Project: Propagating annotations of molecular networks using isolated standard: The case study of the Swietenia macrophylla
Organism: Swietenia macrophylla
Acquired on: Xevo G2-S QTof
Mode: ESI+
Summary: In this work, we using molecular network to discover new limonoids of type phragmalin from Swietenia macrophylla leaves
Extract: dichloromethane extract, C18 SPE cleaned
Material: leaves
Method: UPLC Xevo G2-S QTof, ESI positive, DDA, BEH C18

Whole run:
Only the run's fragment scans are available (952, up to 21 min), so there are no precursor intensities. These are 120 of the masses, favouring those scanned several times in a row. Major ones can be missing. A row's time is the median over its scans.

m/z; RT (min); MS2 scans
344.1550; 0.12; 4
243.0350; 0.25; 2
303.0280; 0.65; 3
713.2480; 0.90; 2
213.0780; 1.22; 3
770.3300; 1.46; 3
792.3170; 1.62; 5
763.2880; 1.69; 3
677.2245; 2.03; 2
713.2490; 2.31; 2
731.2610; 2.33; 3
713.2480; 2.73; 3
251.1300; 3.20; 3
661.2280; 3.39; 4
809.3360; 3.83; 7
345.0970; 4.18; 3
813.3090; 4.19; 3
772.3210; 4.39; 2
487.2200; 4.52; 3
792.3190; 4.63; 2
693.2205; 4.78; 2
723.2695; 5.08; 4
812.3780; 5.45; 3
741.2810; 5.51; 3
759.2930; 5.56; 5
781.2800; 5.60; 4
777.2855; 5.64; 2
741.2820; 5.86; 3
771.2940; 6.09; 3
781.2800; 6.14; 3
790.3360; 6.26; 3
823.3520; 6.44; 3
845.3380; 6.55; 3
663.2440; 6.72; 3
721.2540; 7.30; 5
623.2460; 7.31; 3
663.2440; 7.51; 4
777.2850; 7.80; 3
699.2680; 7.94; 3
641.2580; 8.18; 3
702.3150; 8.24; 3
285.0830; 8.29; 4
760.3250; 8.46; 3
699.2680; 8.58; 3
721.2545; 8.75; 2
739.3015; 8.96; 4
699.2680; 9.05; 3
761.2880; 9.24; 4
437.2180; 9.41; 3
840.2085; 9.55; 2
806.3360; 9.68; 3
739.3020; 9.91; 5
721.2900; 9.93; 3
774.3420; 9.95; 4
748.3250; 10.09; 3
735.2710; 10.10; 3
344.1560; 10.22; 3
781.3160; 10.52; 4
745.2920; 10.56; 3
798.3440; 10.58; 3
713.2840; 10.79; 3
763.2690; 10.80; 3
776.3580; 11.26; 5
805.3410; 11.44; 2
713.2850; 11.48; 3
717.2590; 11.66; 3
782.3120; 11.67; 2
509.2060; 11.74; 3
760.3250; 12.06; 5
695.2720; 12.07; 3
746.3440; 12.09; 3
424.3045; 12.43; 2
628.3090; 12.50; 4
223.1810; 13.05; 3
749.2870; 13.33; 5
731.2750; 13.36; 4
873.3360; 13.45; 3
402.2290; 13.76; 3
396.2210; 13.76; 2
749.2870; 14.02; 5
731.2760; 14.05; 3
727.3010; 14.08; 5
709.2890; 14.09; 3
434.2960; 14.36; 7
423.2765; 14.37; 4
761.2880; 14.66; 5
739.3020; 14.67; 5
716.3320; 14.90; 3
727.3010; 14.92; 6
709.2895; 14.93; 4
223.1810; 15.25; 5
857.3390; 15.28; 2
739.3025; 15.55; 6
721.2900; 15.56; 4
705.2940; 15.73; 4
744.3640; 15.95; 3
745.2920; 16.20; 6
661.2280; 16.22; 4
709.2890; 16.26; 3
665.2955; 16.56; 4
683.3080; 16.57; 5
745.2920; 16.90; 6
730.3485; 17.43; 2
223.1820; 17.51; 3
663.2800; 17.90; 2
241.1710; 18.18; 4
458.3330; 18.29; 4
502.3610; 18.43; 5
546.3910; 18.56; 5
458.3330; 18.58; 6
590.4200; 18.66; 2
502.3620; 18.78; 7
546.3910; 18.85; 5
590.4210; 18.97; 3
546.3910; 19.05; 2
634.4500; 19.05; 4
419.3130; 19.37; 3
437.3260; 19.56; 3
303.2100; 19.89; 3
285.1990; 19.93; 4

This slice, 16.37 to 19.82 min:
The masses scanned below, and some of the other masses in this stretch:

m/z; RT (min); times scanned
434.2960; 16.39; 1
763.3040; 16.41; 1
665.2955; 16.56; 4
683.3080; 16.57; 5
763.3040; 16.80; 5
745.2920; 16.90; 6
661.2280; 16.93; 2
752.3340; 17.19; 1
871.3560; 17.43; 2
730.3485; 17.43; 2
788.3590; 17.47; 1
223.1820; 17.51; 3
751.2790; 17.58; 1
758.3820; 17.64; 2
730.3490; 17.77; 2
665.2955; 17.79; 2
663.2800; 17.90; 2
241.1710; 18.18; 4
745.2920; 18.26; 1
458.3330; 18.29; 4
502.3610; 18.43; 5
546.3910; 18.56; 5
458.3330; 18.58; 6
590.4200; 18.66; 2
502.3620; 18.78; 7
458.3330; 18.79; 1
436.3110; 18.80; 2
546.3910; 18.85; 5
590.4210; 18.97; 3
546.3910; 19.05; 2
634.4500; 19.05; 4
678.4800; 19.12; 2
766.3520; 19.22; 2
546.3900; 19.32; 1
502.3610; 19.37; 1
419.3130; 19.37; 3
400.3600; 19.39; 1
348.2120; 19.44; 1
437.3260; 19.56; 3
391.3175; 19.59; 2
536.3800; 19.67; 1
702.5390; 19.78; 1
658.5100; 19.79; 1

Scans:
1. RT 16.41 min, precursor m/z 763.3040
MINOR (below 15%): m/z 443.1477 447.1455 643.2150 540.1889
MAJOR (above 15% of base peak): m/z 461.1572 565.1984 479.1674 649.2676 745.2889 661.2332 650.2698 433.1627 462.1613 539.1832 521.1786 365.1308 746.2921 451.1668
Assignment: Mass differences fit H2O to 745.2889. Tentative composition C41H47O14+. This scan alone may not settle the call.

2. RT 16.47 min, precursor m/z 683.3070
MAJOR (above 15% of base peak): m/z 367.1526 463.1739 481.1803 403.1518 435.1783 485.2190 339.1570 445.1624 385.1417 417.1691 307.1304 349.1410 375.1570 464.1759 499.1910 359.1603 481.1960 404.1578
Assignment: Tentative composition C37H47O12+. This scan alone may not settle the call.

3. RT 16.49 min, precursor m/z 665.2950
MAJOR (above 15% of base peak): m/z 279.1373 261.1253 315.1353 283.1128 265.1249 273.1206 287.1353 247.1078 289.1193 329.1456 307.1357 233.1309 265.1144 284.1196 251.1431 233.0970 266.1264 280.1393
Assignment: Tentative composition C37H45O11+. Another ion of the same compound would help confirm this.

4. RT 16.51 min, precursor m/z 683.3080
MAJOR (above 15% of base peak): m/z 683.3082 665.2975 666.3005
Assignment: C37H47O12+; most likely C37H46O12 as [M+H]+. No structure assigned. (p = 0.71). Class: Prenol lipids.
Ranked candidates for C37H46O12 [M+H]+:
  CC=C(C)C(=O)OC1C2(C)CC3(O)C1(O)C1OC4(C(C)CC)OC15C1=CC(=O)OC(c6ccoc6)C1(C)CCC5(O4)C3(C)C2CC(=O)OC (0.30)
  none of these (0.70)

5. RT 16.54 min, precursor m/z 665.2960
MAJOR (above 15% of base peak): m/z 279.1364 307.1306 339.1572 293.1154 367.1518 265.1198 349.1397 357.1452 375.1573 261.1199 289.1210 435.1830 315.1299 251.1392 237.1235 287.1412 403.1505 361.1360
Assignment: Tentative composition C37H45O11+. Another ion of the same compound would help confirm this.

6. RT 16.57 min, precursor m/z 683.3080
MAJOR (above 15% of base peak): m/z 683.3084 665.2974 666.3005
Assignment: C37H47O12+; most likely C37H46O12 as [M+H]+. No structure assigned. (p = 0.71).
Ranked candidates for C37H46O12 [M+H]+:
  CC=C(C)C(=O)OC1C2(C)CC3(O)C1(O)C1OC4(C(C)CC)OC15C1=CC(=O)OC(c6ccoc6)C1(C)CCC5(O4)C3(C)C2CC(=O)OC (0.30)
  none of these (0.70)

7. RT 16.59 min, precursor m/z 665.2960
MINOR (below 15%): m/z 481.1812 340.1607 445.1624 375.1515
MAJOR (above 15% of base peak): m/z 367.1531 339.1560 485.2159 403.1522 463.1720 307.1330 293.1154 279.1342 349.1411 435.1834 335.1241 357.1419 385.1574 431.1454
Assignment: Tentative composition C37H45O11+. Another ion of the same compound would help confirm this.

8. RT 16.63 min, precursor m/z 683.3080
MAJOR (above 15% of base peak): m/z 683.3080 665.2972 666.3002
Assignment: C37H47O12+; most likely C37H46O12 as [M+H]+. No structure assigned. (p = 0.71). Class: Prenol lipids.
Ranked candidates for C37H46O12 [M+H]+:
  CC=C(C)C(=O)OC1C2(C)CC3(O)C1(O)C1OC4(C(C)CC)OC15C1=CC(=O)OC(c6ccoc6)C1(C)CCC5(O4)C3(C)C2CC(=O)OC (0.30)
  none of these (0.70)

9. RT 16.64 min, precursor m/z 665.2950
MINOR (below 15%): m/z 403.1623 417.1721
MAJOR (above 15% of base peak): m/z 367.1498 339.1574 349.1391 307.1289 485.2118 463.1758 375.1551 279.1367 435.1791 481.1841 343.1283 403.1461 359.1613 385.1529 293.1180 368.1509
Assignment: Tentative composition C37H45O11+. Another ion of the same compound would help confirm this.

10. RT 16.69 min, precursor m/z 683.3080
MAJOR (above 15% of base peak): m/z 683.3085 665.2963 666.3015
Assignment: C37H47O12+; most likely C37H46O12 as [M+H]+. No structure assigned. (p = 0.71).
Ranked candidates for C37H46O12 [M+H]+:
  CC=C(C)C(=O)OC1C2(C)CC3(O)C1(O)C1OC4(C(C)CC)OC15C1=CC(=O)OC(c6ccoc6)C1(C)CCC5(O4)C3(C)C2CC(=O)OC (0.30)
  none of these (0.70)

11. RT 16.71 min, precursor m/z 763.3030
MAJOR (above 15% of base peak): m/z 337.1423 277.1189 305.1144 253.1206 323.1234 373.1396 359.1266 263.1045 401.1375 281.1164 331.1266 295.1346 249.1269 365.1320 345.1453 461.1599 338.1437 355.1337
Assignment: Tentative composition C41H47O14+. This scan alone may not settle the call.

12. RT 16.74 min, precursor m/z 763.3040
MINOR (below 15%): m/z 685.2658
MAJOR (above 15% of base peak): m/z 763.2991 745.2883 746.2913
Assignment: Tentative composition C41H47O14+.

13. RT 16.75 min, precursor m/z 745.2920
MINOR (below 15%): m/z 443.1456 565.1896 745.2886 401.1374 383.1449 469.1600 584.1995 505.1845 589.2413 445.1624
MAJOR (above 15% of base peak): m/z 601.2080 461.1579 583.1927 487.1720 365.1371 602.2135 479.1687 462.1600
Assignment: Tentative composition C41H45O13+. Another ion of the same compound would help confirm this.

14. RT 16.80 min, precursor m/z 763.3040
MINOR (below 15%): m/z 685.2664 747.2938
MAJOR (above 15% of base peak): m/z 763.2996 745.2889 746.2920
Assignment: Mass differences fit H2O to 745.2889. Tentative composition C41H47O14+.

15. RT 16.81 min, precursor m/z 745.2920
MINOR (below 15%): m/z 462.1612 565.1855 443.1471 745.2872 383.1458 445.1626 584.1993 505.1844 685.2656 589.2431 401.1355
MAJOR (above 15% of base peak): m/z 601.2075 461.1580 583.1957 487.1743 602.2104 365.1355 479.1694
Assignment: Tentative composition C41H45O13+. Another ion of the same compound would help confirm this. (p = 0.60)

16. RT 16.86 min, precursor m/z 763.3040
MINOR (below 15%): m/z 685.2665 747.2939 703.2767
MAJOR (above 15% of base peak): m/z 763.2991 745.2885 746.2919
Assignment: Mass differences fit H2O to 745.2885. Tentative composition C41H47O14+.

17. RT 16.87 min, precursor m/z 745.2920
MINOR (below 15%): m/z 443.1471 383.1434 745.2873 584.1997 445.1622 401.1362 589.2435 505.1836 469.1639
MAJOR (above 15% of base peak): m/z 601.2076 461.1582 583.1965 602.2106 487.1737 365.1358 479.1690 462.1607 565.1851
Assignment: Tentative composition C41H45O13+. Another ion of the same compound would help confirm this. (p = 0.60)

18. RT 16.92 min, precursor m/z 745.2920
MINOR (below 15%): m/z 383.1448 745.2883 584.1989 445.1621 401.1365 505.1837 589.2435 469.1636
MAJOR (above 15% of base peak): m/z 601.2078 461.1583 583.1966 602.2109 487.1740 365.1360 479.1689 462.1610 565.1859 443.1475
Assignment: Tentative composition C41H45O13+. Another ion of the same compound would help confirm this. (p = 0.60)

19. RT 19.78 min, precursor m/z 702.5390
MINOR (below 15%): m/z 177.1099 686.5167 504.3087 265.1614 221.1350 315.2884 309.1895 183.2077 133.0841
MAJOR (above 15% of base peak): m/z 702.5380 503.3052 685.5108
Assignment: Assigned product ions: 685.5108 C35H73O12+, 503.3052 C22H47O12+, 315.2884 C19H39O3+. Tentative composition C35H76NO12+. (p = 0.64).
Ranked candidates for C35H72O12 [M+NH4]+:
  CCCCCCCCCCCCCOCCOCCOCCOCCOCCOCCOCCOCCOCCOCCOCCO (0.13)
  CCCCCCCCCCCC(C)OCCOCCOCCOCCOCCOCCOCCOCCOCCOCCOCCO (in silico) (0.08)
  none of these (0.79)

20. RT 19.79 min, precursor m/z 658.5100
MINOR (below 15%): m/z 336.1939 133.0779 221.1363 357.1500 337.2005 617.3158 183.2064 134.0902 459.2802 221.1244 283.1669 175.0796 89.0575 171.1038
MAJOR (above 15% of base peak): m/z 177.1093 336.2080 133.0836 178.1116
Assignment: Tentative composition C33H72NO11+. The call may need more than this one scan. Much of the strong signal is not assigned to this ion.

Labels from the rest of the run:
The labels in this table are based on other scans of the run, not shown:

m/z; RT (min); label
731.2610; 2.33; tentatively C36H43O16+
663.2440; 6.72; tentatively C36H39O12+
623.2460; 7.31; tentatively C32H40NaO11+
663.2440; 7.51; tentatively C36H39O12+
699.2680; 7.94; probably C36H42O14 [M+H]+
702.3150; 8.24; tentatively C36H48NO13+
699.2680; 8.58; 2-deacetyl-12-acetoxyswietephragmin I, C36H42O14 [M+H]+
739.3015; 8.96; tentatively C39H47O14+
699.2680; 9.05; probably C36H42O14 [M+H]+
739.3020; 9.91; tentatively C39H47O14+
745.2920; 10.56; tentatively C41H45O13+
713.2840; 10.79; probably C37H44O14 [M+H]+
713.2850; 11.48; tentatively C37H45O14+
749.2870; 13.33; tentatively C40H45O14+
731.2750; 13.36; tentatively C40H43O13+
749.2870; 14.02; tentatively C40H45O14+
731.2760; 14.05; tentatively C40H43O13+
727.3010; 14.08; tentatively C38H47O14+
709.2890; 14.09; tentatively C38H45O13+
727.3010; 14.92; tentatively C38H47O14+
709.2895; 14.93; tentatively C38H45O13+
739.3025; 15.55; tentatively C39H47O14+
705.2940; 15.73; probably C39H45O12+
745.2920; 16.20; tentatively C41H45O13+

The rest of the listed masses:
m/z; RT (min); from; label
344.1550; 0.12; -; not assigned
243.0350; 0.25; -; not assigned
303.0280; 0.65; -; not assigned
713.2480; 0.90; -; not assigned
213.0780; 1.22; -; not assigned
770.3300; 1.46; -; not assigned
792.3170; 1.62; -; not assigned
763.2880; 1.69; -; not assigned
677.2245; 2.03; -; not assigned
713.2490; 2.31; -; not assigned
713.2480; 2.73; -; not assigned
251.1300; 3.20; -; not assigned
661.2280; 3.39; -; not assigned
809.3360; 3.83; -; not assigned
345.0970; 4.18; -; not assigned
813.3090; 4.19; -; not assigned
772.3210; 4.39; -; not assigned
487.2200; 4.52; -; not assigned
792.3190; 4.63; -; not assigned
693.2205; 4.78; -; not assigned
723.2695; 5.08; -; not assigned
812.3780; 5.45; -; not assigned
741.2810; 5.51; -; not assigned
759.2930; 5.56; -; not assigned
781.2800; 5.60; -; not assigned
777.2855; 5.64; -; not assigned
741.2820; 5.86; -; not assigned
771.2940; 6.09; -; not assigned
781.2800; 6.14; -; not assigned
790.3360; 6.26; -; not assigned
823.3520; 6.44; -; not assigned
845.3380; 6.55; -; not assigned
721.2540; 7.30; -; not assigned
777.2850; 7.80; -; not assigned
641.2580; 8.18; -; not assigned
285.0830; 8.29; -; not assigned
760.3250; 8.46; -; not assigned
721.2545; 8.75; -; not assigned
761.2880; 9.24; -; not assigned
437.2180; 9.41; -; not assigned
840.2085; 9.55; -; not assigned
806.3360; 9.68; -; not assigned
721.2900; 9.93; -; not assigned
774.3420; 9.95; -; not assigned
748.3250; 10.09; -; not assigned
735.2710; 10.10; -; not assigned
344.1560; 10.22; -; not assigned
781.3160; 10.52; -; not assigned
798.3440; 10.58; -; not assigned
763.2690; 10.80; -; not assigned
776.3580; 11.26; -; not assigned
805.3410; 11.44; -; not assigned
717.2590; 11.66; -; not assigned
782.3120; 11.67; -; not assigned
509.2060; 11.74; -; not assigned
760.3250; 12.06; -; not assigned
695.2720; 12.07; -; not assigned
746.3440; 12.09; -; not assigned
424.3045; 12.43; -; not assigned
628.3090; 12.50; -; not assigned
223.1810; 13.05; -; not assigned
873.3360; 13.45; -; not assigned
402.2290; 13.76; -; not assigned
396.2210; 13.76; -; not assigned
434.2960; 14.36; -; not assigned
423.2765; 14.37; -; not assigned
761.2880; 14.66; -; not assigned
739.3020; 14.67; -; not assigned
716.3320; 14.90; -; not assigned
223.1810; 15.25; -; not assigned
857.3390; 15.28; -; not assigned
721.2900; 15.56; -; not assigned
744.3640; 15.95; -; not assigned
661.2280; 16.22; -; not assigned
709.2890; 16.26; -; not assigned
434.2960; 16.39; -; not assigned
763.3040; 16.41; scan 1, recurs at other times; tentatively C41H47O14+ (perhaps background, or a peak's tail)
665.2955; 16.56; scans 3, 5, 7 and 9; tentatively C37H45O11+
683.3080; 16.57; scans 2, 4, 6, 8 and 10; probably C37H46O12 [M+H]+
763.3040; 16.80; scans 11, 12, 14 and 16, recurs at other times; tentatively C41H47O14+ (perhaps background, or a peak's tail)
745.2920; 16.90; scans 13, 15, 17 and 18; tentatively C41H45O13+
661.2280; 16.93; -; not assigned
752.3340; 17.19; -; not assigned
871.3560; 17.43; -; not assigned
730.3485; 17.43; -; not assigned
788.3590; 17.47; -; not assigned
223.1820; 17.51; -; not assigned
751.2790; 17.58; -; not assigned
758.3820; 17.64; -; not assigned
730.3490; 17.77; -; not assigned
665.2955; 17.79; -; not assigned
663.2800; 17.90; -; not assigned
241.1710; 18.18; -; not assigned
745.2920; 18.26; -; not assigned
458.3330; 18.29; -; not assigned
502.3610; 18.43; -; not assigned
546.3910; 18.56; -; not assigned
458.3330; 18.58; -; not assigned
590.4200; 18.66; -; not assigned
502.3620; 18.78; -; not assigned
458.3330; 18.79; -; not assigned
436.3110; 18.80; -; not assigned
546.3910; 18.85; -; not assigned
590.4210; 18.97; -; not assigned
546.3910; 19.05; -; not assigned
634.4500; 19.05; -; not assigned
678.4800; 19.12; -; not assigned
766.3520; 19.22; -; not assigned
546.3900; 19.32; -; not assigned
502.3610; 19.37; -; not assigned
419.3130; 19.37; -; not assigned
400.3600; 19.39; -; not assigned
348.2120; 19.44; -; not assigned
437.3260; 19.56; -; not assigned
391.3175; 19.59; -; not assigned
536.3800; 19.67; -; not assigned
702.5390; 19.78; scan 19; tentatively C35H76NO12+
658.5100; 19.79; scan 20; tentatively C33H72NO11+ (the spectrum may be mixed)
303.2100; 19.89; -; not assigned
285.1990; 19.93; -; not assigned